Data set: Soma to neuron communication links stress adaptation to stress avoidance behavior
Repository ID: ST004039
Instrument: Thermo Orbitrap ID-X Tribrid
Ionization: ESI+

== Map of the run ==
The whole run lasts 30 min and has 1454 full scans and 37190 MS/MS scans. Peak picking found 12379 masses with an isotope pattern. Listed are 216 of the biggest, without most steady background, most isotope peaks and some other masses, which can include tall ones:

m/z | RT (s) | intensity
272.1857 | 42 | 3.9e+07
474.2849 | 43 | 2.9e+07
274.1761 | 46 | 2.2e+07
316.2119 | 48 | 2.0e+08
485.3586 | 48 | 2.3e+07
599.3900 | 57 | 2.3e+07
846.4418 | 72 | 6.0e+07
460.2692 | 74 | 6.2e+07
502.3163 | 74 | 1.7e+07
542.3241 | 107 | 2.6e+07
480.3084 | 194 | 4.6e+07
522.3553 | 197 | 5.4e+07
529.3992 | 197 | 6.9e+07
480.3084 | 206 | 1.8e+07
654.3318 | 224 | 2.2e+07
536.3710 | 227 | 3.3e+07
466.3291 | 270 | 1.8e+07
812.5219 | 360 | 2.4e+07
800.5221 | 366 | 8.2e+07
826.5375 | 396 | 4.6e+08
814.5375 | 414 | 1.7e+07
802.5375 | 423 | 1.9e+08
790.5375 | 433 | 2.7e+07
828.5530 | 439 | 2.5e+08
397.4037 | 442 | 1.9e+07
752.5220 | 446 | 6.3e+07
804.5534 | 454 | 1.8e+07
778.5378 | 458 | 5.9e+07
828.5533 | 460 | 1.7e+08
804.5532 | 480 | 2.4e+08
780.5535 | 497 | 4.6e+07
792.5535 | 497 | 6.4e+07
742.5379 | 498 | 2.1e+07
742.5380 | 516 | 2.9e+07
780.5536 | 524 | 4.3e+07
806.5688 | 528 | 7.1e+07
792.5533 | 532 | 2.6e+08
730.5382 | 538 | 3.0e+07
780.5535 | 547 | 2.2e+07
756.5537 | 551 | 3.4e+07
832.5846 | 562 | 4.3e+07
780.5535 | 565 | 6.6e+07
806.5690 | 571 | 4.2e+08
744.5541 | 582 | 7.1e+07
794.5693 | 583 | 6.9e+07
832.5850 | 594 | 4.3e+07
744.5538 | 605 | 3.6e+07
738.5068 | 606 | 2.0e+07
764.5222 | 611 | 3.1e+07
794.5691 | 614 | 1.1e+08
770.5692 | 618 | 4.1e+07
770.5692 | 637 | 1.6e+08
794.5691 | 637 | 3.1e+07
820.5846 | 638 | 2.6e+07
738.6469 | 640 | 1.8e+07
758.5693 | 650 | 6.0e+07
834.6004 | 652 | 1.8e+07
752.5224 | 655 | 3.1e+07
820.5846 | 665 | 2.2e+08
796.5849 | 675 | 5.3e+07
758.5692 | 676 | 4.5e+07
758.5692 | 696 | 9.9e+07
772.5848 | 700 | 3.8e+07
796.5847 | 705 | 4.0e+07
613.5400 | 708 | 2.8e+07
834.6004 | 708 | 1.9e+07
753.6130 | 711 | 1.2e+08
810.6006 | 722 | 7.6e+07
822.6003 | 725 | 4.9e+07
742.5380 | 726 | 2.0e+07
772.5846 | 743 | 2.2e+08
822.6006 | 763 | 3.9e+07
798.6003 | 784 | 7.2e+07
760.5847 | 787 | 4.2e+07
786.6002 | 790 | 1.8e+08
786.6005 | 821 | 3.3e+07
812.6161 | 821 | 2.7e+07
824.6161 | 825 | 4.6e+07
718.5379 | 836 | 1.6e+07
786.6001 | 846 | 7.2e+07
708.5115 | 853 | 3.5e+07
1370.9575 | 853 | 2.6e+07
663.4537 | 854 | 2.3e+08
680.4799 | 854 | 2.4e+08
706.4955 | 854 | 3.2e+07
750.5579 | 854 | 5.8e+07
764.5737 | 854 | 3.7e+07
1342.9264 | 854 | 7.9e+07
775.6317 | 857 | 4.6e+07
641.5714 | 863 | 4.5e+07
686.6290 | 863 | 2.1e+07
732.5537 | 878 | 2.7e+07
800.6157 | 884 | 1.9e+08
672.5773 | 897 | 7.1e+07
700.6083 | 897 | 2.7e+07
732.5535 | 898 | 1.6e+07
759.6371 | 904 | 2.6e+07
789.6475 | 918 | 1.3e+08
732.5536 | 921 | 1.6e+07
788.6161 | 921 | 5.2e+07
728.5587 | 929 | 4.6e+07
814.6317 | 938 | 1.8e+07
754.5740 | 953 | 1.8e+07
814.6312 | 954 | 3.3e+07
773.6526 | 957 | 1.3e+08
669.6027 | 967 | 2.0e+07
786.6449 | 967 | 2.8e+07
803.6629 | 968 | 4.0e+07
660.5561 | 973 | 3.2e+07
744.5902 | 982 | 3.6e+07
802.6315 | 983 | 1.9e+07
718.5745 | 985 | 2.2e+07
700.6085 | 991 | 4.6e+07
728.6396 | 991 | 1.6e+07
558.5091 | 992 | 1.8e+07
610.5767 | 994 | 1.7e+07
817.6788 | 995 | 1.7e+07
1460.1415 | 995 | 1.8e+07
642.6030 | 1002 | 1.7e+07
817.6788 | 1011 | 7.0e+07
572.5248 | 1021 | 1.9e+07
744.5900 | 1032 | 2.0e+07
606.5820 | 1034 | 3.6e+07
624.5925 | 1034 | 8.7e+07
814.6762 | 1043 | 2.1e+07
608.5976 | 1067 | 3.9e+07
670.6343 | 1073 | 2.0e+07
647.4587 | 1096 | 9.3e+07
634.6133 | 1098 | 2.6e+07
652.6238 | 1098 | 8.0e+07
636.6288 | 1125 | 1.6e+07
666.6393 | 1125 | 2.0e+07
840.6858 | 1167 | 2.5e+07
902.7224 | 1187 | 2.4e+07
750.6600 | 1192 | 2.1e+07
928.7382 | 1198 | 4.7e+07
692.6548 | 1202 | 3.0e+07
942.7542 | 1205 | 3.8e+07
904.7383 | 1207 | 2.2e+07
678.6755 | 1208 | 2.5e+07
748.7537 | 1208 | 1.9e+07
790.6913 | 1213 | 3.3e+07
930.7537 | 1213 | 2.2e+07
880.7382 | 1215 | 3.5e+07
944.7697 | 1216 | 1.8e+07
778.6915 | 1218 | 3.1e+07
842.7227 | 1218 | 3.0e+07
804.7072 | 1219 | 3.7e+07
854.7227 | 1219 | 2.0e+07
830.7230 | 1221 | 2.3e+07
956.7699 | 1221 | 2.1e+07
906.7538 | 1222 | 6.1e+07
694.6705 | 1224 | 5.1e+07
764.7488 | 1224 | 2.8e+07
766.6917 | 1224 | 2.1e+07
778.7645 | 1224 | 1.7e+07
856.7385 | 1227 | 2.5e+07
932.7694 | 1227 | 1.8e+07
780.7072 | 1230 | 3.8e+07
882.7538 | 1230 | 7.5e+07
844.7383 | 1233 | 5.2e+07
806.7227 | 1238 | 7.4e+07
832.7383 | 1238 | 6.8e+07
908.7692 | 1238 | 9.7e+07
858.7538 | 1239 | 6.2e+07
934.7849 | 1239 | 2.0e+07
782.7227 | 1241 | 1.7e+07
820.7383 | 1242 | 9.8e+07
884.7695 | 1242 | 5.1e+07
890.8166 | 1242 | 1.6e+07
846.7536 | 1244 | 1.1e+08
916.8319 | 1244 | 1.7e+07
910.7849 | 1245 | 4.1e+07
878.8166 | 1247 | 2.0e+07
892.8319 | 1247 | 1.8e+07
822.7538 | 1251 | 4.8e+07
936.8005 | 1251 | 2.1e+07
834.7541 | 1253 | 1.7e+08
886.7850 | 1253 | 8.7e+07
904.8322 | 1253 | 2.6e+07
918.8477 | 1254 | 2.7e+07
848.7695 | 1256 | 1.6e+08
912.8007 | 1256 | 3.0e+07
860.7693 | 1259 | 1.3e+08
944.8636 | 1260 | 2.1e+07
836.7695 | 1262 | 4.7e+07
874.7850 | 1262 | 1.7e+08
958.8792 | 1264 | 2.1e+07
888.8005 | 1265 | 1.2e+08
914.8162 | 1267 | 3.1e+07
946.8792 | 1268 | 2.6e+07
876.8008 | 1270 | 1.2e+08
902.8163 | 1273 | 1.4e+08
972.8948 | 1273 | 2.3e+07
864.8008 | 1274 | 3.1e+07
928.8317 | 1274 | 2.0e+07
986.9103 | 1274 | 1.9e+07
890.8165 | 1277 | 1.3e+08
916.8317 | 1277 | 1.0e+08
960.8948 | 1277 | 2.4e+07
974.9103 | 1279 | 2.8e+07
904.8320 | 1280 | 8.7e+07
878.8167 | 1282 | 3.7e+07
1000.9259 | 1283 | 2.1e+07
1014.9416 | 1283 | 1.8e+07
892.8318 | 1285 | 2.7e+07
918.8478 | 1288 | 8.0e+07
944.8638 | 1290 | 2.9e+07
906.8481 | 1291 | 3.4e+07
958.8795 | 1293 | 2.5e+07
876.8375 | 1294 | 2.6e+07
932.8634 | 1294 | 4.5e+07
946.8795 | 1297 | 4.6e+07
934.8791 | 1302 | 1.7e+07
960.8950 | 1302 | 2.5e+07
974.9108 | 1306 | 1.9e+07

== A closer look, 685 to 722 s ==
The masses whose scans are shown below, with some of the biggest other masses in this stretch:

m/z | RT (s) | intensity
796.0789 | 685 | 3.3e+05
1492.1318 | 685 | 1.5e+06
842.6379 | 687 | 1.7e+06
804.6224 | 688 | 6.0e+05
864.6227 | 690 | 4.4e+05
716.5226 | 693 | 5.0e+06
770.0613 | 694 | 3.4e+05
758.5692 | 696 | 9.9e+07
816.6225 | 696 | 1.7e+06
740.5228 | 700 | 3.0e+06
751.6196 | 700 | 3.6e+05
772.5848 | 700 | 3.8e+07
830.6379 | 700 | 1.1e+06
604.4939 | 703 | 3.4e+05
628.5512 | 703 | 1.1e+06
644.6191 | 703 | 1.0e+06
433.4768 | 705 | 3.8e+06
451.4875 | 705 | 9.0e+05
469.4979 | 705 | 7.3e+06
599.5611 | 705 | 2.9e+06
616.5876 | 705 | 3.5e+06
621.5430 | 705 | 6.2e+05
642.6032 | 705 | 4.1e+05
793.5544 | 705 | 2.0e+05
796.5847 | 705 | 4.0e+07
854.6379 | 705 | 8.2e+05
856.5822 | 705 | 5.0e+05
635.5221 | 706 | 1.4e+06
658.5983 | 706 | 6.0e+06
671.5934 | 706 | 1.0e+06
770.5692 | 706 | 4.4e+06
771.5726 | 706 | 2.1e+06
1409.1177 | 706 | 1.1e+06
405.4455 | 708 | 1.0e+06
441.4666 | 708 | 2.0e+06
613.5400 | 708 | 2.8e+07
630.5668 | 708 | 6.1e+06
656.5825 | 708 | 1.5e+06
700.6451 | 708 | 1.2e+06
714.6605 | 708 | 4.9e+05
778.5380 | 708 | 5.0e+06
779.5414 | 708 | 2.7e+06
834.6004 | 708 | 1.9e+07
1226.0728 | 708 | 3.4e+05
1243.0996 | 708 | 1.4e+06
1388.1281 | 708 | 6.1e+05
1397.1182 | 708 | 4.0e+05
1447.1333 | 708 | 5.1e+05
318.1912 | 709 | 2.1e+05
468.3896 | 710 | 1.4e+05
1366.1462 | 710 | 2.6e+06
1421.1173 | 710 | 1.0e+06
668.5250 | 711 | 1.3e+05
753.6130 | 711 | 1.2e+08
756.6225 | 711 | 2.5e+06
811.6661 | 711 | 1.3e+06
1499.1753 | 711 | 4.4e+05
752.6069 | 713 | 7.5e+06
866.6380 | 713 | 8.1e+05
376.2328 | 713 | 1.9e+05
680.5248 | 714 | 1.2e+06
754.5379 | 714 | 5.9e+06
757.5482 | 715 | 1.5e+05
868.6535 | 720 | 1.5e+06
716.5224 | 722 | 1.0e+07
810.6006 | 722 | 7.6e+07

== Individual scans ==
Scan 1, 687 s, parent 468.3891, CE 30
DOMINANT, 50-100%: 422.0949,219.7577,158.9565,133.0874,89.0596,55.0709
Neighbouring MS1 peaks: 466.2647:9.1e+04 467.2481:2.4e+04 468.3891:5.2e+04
Ion formula probably C24H54NO7+. A better scan would help confirm this. Some main peaks are unassigned, so the spectrum may be mixed.

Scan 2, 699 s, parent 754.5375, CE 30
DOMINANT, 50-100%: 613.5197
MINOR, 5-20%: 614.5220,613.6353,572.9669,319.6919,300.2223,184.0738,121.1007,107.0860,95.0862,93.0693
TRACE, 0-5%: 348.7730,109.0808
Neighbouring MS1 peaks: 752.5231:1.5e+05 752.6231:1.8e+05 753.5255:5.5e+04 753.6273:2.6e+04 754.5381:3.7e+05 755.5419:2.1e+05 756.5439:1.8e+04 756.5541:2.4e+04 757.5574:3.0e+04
Composition C42H77NO8P+; not identified further. (p = 0.99). Likely class: Glycerophospholipids.
Annotated peaks:
  613.5197 C40H69O4+
  184.0738 C5H15NO4P+
  121.1007 C9H13+
  107.0860 C8H11+
  95.0862 C7H11+
  93.0693 C7H9+

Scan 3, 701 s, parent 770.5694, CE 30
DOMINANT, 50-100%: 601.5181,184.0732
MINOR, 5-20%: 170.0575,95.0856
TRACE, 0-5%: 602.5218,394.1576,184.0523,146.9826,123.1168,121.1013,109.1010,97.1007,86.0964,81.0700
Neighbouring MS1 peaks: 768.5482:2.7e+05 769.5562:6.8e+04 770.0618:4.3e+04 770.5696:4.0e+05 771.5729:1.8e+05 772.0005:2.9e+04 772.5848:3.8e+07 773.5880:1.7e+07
Lipid PE 38:3 (C43H80NO8P, [M+H]+); chains and positions are not fixed. (p = 0.96).
Annotated peaks:
  601.5181 C39H69O4+
  184.0732 C5H15NO4P+
  170.0575 C4H13NO4P+
  109.1010 C8H13+
  95.0856 C7H11+
  81.0700 C6H9+

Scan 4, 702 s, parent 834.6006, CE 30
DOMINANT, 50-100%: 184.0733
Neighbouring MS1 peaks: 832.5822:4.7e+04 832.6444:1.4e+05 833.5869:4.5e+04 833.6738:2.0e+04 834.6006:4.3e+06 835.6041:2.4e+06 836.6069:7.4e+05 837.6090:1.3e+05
Lipid PC 40:6 (C48H84NO8P, [M+H]+); chains and positions are not fixed. (p = 0.98).
Annotated peaks:
  184.0733 C5H15NO4P+

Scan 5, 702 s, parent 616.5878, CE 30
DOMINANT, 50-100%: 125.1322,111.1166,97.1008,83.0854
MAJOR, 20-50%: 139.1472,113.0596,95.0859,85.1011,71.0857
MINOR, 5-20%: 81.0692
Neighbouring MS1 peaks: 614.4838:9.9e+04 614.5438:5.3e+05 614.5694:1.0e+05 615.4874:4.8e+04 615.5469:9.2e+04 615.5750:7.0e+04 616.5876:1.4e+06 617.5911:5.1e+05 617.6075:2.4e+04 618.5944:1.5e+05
C37H78NO5+; most likely C37H74O5 as [M+NH4]+. No structure assigned. This ion alone may not settle the call. (p = 0.70).
Annotated peaks:
  139.1472 C10H19+
  125.1322 C9H17+
  113.0596 C6H9O2+
  111.1166 C8H15+
  97.1008 C7H13+
  95.0859 C7H11+
  85.1011 C6H13+
  83.0854 C6H11+
  81.0692 C6H9+
  71.0857 C5H11+

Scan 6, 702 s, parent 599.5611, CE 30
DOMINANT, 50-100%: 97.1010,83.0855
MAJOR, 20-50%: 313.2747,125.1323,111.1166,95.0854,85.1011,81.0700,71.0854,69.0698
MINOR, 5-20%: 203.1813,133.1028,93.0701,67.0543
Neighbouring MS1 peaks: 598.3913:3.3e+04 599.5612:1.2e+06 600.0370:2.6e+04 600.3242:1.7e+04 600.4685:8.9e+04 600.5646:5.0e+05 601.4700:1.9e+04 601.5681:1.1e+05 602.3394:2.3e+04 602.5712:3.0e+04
Comes out with scan 5, and together they fit one molecule, C37H74O5, as [M+NH4]+ there and [M+H]+ here. That would make the ion C37H75O5+.
Annotated peaks:
  125.1323 C9H17+
  111.1166 C8H15+
  97.1010 C7H13+
  95.0854 C7H11+
  93.0701 C7H9+
  85.1011 C6H13+
  83.0855 C6H11+
  81.0700 C6H9+
  71.0854 C5H11+
  69.0698 C5H9+
  67.0543 C5H7+

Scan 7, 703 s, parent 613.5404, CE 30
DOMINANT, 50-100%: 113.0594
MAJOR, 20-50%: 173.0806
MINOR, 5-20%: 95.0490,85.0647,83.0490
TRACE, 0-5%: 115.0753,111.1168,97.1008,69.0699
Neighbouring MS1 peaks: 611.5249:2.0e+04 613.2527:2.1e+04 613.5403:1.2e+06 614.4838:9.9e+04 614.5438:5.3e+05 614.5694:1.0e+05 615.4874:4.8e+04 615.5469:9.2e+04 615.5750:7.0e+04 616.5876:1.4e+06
C37H73O6+; most likely C37H72O6 as [M+H]+. No structure assigned. (p = 0.85).
Ranked candidates for C37H72O6 [M+H]+:
  CC(=O)OC1CC(O)C(OC(C)CCCCCCCCCCCCCCCCCCCCCCCCCC(C)O)OC1C (in silico), p=10%
  none of these, p=90%
Annotated peaks:
  173.0806 C8H13O4+
  113.0594 C6H9O2+
  111.1168 C8H15+
  97.1008 C7H13+
  95.0490 C6H7O+
  85.0647 C5H9O+
  83.0490 C5H7O+

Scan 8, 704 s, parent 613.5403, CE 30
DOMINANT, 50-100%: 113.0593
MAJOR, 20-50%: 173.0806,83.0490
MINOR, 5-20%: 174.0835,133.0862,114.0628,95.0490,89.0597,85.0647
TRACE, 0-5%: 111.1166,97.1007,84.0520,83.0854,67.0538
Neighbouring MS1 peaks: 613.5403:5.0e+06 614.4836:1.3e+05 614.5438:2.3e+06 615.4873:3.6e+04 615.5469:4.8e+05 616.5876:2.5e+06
C37H73O6+; most likely C37H72O6 as [M+H]+. No structure assigned. (p = 0.83).
Ranked candidates for C37H72O6 [M+H]+:
  CC(=O)OC1CC(O)C(OC(C)CCCCCCCCCCCCCCCCCCCCCCCCCC(C)O)OC1C (in silico), p=10%
  none of these, p=90%
Annotated peaks:
  173.0806 C8H13O4+
  113.0593 C6H9O2+
  111.1166 C8H15+
  97.1007 C7H13+
  95.0490 C6H7O+
  85.0647 C5H9O+
  83.0490 C5H7O+

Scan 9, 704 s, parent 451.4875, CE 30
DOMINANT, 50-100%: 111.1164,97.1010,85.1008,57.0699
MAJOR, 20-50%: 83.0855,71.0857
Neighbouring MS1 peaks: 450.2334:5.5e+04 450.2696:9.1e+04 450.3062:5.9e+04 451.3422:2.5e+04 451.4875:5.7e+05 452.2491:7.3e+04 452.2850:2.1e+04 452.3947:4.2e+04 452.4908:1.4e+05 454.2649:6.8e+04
Composition C31H63O+; not identified further. (p = 0.97).
Annotated peaks:
  111.1164 C8H15+
  97.1010 C7H13+
  85.1008 C6H13+
  83.0855 C6H11+
  71.0857 C5H11+
  57.0699 C4H9+

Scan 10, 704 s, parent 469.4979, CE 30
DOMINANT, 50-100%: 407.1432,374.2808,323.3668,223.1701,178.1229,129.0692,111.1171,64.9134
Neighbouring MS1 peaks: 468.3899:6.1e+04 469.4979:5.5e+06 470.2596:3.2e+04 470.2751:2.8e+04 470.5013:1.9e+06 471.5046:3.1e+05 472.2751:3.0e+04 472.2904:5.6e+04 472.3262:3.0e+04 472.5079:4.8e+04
Ion formula probably C31H65O2+. A better scan would help confirm this.

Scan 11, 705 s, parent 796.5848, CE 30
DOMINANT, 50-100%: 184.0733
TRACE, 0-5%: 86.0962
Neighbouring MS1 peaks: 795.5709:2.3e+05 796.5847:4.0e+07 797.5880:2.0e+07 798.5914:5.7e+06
C45H83NO8P+; most likely C45H82NO8P as [M+H]+. No structure assigned. (p = 1.00). Likely class: Glycerophospholipids.
Annotated peaks:
  184.0733 C5H15NO4P+

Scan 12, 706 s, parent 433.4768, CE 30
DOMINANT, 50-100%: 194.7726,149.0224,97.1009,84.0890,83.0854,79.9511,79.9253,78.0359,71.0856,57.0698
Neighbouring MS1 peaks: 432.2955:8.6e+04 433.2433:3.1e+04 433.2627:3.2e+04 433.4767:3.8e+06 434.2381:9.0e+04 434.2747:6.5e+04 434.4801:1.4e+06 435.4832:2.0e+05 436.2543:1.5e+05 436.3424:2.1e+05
Comes out with scan 10, and the two masses fit one molecule, C31H64O2, as [M+H]+ there and [M+H-2H2O]+ here. That would make the ion C31H61+.

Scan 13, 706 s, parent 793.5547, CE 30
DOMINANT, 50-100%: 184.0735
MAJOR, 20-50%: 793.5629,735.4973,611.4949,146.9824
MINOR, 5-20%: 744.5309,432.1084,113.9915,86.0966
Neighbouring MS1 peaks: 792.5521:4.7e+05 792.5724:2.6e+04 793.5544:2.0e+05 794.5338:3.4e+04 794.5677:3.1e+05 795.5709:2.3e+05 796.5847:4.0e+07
Ion formula probably C45H79NO8P+.

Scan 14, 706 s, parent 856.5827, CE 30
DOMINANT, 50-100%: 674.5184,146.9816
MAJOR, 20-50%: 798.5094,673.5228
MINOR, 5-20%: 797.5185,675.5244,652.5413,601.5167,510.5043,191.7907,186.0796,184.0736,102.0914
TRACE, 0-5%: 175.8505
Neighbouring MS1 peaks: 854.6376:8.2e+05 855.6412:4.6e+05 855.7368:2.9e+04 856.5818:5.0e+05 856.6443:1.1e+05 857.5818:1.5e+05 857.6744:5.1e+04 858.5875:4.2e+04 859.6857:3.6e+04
Likely the lipid PC 40:6 (C48H84NO8P, [M+Na]+). (p = 0.76).
Annotated peaks:
  146.9816 C2H5NaO4P+
  102.0914 C5H12NO+

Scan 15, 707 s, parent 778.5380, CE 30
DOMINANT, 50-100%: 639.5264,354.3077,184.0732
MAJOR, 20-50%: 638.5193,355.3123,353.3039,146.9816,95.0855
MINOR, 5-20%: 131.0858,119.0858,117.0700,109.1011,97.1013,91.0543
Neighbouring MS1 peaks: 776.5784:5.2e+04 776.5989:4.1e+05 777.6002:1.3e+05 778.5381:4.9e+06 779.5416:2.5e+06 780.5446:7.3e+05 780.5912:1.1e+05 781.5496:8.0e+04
Composition C44H77NO8P+; not identified further. (p = 0.94).
Annotated peaks:
  353.3039 C22H41O3+
  184.0732 C5H15NO4P+
  131.0858 C10H11+
  119.0858 C9H11+
  117.0700 C9H9+
  109.1011 C8H13+
  97.1013 C7H13+
  95.0855 C7H11+
  91.0543 C7H7+

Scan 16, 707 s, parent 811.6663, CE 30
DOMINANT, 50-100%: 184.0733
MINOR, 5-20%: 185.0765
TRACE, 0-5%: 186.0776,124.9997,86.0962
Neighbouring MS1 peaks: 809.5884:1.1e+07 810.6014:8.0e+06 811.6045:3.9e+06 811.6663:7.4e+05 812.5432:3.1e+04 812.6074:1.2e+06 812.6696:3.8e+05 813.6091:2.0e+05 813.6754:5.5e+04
A weak lead: SM 42:3;O2, C47H91N2O6P, [M+H]+. (p = 0.58) The spectrum may be mixed.
Annotated peaks:
  184.0733 C5H15NO4P+

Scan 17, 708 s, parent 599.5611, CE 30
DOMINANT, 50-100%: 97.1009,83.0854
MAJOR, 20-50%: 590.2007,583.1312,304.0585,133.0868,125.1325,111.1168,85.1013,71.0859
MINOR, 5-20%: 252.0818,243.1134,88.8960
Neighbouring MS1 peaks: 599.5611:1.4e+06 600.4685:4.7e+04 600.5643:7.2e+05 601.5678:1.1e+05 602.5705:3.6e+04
Appears at about the same time as scan 5, and together they fit one molecule, C37H74O5, as [M+NH4]+ there and [M+H]+ here. The ion is then C37H75O5+.
Annotated peaks:
  125.1325 C9H17+
  111.1168 C8H15+
  97.1009 C7H13+
  85.1013 C6H13+
  83.0854 C6H11+
  71.0859 C5H11+

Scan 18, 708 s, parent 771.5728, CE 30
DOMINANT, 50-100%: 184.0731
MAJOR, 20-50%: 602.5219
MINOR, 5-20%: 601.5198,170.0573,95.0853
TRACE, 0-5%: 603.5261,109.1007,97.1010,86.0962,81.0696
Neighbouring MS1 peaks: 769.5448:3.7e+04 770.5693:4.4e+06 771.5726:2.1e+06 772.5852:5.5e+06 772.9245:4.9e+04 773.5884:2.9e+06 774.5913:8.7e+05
[M+H]+ of C43H80NO8P; a weak lead is PE-NMe2(18:2(9Z,12Z)/18:1(9Z)), CCCCCC=CCC=CCCCCCCCC(=O)OCC(COP(=O)(O)OCCN(C)C)OC(=O)CCCCCCCC=CCCCCCCCC or something close to it. (p = 0.52) Likely class: Glycerophospholipids. The selected precursor is its M+1 isotope peak.

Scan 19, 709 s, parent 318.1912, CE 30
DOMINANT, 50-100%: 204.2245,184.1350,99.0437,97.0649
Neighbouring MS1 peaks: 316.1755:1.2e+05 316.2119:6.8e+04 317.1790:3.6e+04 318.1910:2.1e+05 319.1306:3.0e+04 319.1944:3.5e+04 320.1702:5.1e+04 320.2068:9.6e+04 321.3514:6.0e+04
Ion formula probably C15H28NO6+. (p = 0.72).
Annotated peaks:
  99.0437 C5H7O2+
  97.0649 C6H9O+

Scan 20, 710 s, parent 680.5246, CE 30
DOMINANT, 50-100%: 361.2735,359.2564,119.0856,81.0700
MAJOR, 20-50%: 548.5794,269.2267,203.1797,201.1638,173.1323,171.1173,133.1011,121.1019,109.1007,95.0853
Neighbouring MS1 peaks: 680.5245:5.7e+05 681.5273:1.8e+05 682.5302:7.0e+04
C43H70NO5+; most likely C43H66O5 as [M+NH4]+. No structure assigned. (p = 1.00). Likely class: Glycerolipids.
Annotated peaks:
  361.2735 C23H37O3+
  359.2564 C23H35O3+
  269.2267 C20H29+
  203.1797 C15H23+
  201.1638 C15H21+
  173.1323 C13H17+
  171.1173 C13H15+
  133.1011 C10H13+
  121.1019 C9H13+
  119.0856 C9H11+
  109.1007 C8H13+
  95.0853 C7H11+
  81.0700 C6H9+

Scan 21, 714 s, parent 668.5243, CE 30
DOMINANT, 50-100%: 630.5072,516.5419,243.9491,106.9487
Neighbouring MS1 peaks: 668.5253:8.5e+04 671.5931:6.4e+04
Likely inorganic or metal-containing ion. (p = 0.65)

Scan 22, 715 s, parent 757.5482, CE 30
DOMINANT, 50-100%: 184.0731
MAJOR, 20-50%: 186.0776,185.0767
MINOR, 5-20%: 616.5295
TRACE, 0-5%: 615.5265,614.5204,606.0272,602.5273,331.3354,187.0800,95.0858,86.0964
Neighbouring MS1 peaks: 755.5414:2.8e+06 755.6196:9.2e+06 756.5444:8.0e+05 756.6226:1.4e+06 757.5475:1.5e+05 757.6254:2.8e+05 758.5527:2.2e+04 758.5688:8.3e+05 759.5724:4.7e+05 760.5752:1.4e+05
Composition C41H78N2O8P+; not identified further. This ion alone may not settle the call. (p = 0.95).
Annotated peaks:
  616.5295 C39H70NO4+
  184.0731 C5H15NO4P+

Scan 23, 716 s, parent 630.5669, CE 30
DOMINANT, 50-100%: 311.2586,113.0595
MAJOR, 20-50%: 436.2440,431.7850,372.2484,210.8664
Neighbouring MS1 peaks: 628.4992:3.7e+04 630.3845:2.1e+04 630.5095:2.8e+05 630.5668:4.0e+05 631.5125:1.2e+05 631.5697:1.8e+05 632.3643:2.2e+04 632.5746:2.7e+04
This mass peaks at the same time as that of scan 7, and together they fit one molecule, C37H72O6, as [M+H]+ there and [M+NH4]+ here. That would make the ion C37H76NO6+.

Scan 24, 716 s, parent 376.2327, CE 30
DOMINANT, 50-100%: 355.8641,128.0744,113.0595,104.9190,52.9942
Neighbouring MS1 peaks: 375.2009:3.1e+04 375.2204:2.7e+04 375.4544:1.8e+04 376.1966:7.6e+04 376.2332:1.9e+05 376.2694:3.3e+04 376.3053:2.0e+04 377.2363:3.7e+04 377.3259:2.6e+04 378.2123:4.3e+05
Ion formula probably C18H34NO7+. A better scan would help confirm this. Some main peaks are unassigned, so the spectrum may be mixed.

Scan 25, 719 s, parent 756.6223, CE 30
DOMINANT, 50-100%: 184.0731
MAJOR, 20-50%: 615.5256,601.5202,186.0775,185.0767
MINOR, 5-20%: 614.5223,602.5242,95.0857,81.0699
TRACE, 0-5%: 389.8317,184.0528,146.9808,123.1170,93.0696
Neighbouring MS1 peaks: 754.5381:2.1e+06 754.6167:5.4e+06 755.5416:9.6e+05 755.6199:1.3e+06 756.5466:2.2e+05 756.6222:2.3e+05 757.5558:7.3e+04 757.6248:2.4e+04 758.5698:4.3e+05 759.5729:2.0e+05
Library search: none. No formula scored well. Fragments with one fitting formula: 95.0857 C7H11+, 81.0699 C6H9+.

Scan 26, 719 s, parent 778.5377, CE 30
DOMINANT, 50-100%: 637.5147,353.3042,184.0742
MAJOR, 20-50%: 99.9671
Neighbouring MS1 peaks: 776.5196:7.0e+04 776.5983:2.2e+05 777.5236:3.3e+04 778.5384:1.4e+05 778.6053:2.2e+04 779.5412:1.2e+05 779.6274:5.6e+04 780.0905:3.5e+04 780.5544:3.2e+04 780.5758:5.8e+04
Composition C44H77NO8P+; not identified further.

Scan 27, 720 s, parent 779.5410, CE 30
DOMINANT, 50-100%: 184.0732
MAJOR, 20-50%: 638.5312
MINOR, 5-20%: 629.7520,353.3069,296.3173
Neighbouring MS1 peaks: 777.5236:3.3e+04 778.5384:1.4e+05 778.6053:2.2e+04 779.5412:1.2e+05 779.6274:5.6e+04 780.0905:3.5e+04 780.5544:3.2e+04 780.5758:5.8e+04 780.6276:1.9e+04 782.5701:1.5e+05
Ion formula probably C44H77NO8P+.

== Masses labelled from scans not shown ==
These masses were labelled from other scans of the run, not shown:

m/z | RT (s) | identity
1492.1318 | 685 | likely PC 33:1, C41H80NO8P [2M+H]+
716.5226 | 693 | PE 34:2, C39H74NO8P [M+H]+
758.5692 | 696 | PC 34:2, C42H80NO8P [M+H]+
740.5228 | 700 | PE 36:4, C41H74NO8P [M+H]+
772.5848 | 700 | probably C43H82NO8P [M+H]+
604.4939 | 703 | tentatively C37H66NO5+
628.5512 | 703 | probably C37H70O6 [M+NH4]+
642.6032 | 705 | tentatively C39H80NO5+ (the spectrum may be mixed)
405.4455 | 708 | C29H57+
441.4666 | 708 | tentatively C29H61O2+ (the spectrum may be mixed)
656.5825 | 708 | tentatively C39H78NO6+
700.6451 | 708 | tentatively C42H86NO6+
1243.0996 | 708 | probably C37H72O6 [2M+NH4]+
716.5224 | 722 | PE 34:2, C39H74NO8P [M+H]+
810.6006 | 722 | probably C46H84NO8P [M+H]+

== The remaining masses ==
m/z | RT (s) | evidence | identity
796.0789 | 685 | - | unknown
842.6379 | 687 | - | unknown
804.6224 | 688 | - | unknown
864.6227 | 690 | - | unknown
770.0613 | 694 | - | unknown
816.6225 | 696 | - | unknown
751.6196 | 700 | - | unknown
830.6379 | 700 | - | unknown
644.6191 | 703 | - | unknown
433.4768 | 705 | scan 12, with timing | probably [M+H-2H2O]+ of the molecule that gives 469.4979 (tentatively C31H64O2)
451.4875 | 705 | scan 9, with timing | probably [M+H-H2O]+ of the molecule that gives 469.4979 (tentatively C31H64O2)
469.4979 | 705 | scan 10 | tentatively C31H65O2+, which with 451.4875 and 433.4768 fits [M+H]+ of C31H64O2
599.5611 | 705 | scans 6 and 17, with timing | probably [M+H]+ of the molecule that gives 616.5876 (C37H74O5)
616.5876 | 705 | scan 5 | probably C37H74O5 [M+NH4]+
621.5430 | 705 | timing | probably [M+Na]+ of the molecule that gives 616.5876 (C37H74O5)
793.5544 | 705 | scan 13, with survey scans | probably an isotope peak of 792.5522
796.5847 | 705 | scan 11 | probably C45H82NO8P [M+H]+
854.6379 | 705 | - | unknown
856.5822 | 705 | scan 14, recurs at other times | likely PC 40:6, C48H84NO8P [M+Na]+ (perhaps background, or a peak's tail)
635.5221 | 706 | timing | probably [M+Na]+ of the molecule that gives 613.5400 (C37H72O6)
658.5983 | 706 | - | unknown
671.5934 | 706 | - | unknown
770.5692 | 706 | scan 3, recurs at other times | PE 38:3, C43H80NO8P [M+H]+ (perhaps background, or a peak's tail)
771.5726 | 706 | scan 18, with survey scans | probably an isotope peak of 770.5692
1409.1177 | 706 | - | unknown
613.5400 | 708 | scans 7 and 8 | probably C37H72O6 [M+H]+
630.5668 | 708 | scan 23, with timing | probably [M+NH4]+ of the molecule that gives 613.5400 (C37H72O6)
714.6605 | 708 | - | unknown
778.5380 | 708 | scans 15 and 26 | C44H77NO8P+
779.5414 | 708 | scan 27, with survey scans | probably an isotope peak of 778.5380
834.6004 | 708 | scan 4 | PC 40:6, C48H84NO8P [M+H]+
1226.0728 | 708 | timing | probably [2M+H]+ of the molecule that gives 613.5400 (C37H72O6)
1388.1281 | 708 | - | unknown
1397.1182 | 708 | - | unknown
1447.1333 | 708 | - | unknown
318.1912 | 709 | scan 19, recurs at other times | tentatively C15H28NO6+ (perhaps background, or a peak's tail)
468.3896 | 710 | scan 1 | tentatively C24H54NO7+ (the spectrum may be mixed)
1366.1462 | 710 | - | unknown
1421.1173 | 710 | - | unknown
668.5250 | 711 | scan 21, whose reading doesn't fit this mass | unknown
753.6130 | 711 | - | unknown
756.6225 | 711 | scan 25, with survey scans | probably an isotope peak of 753.6130
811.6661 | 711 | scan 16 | tentatively SM 42:3;O2, C47H91N2O6P [M+H]+ (the spectrum may be mixed)
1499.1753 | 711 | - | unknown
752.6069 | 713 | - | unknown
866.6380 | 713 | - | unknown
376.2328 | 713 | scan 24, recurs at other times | tentatively C18H34NO7+ (the spectrum may be mixed) (perhaps background, or a peak's tail)
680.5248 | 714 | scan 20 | probably C43H66O5 [M+NH4]+
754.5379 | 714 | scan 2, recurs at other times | C42H77NO8P+ (perhaps background, or a peak's tail)
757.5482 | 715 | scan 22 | probably C41H78N2O8P+
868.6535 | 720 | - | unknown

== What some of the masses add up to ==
- At 705 s, 3 masses probably come from one molecule, C37H74O5: 616.5876 [M+NH4]+, 599.5611 [M+H]+ and 621.5430 [M+Na]+.
- At 705 s, 3 masses probably come from one molecule, C31H64O2: 469.4979 [M+H]+, 451.4875 [M+H-H2O]+ and 433.4768 [M+H-2H2O]+.
- At 708 s, 4 masses probably come from one molecule, C37H72O6: 613.5400 [M+H]+, 635.5221 [M+Na]+, 630.5668 [M+NH4]+ and 1226.0728 [2M+H]+.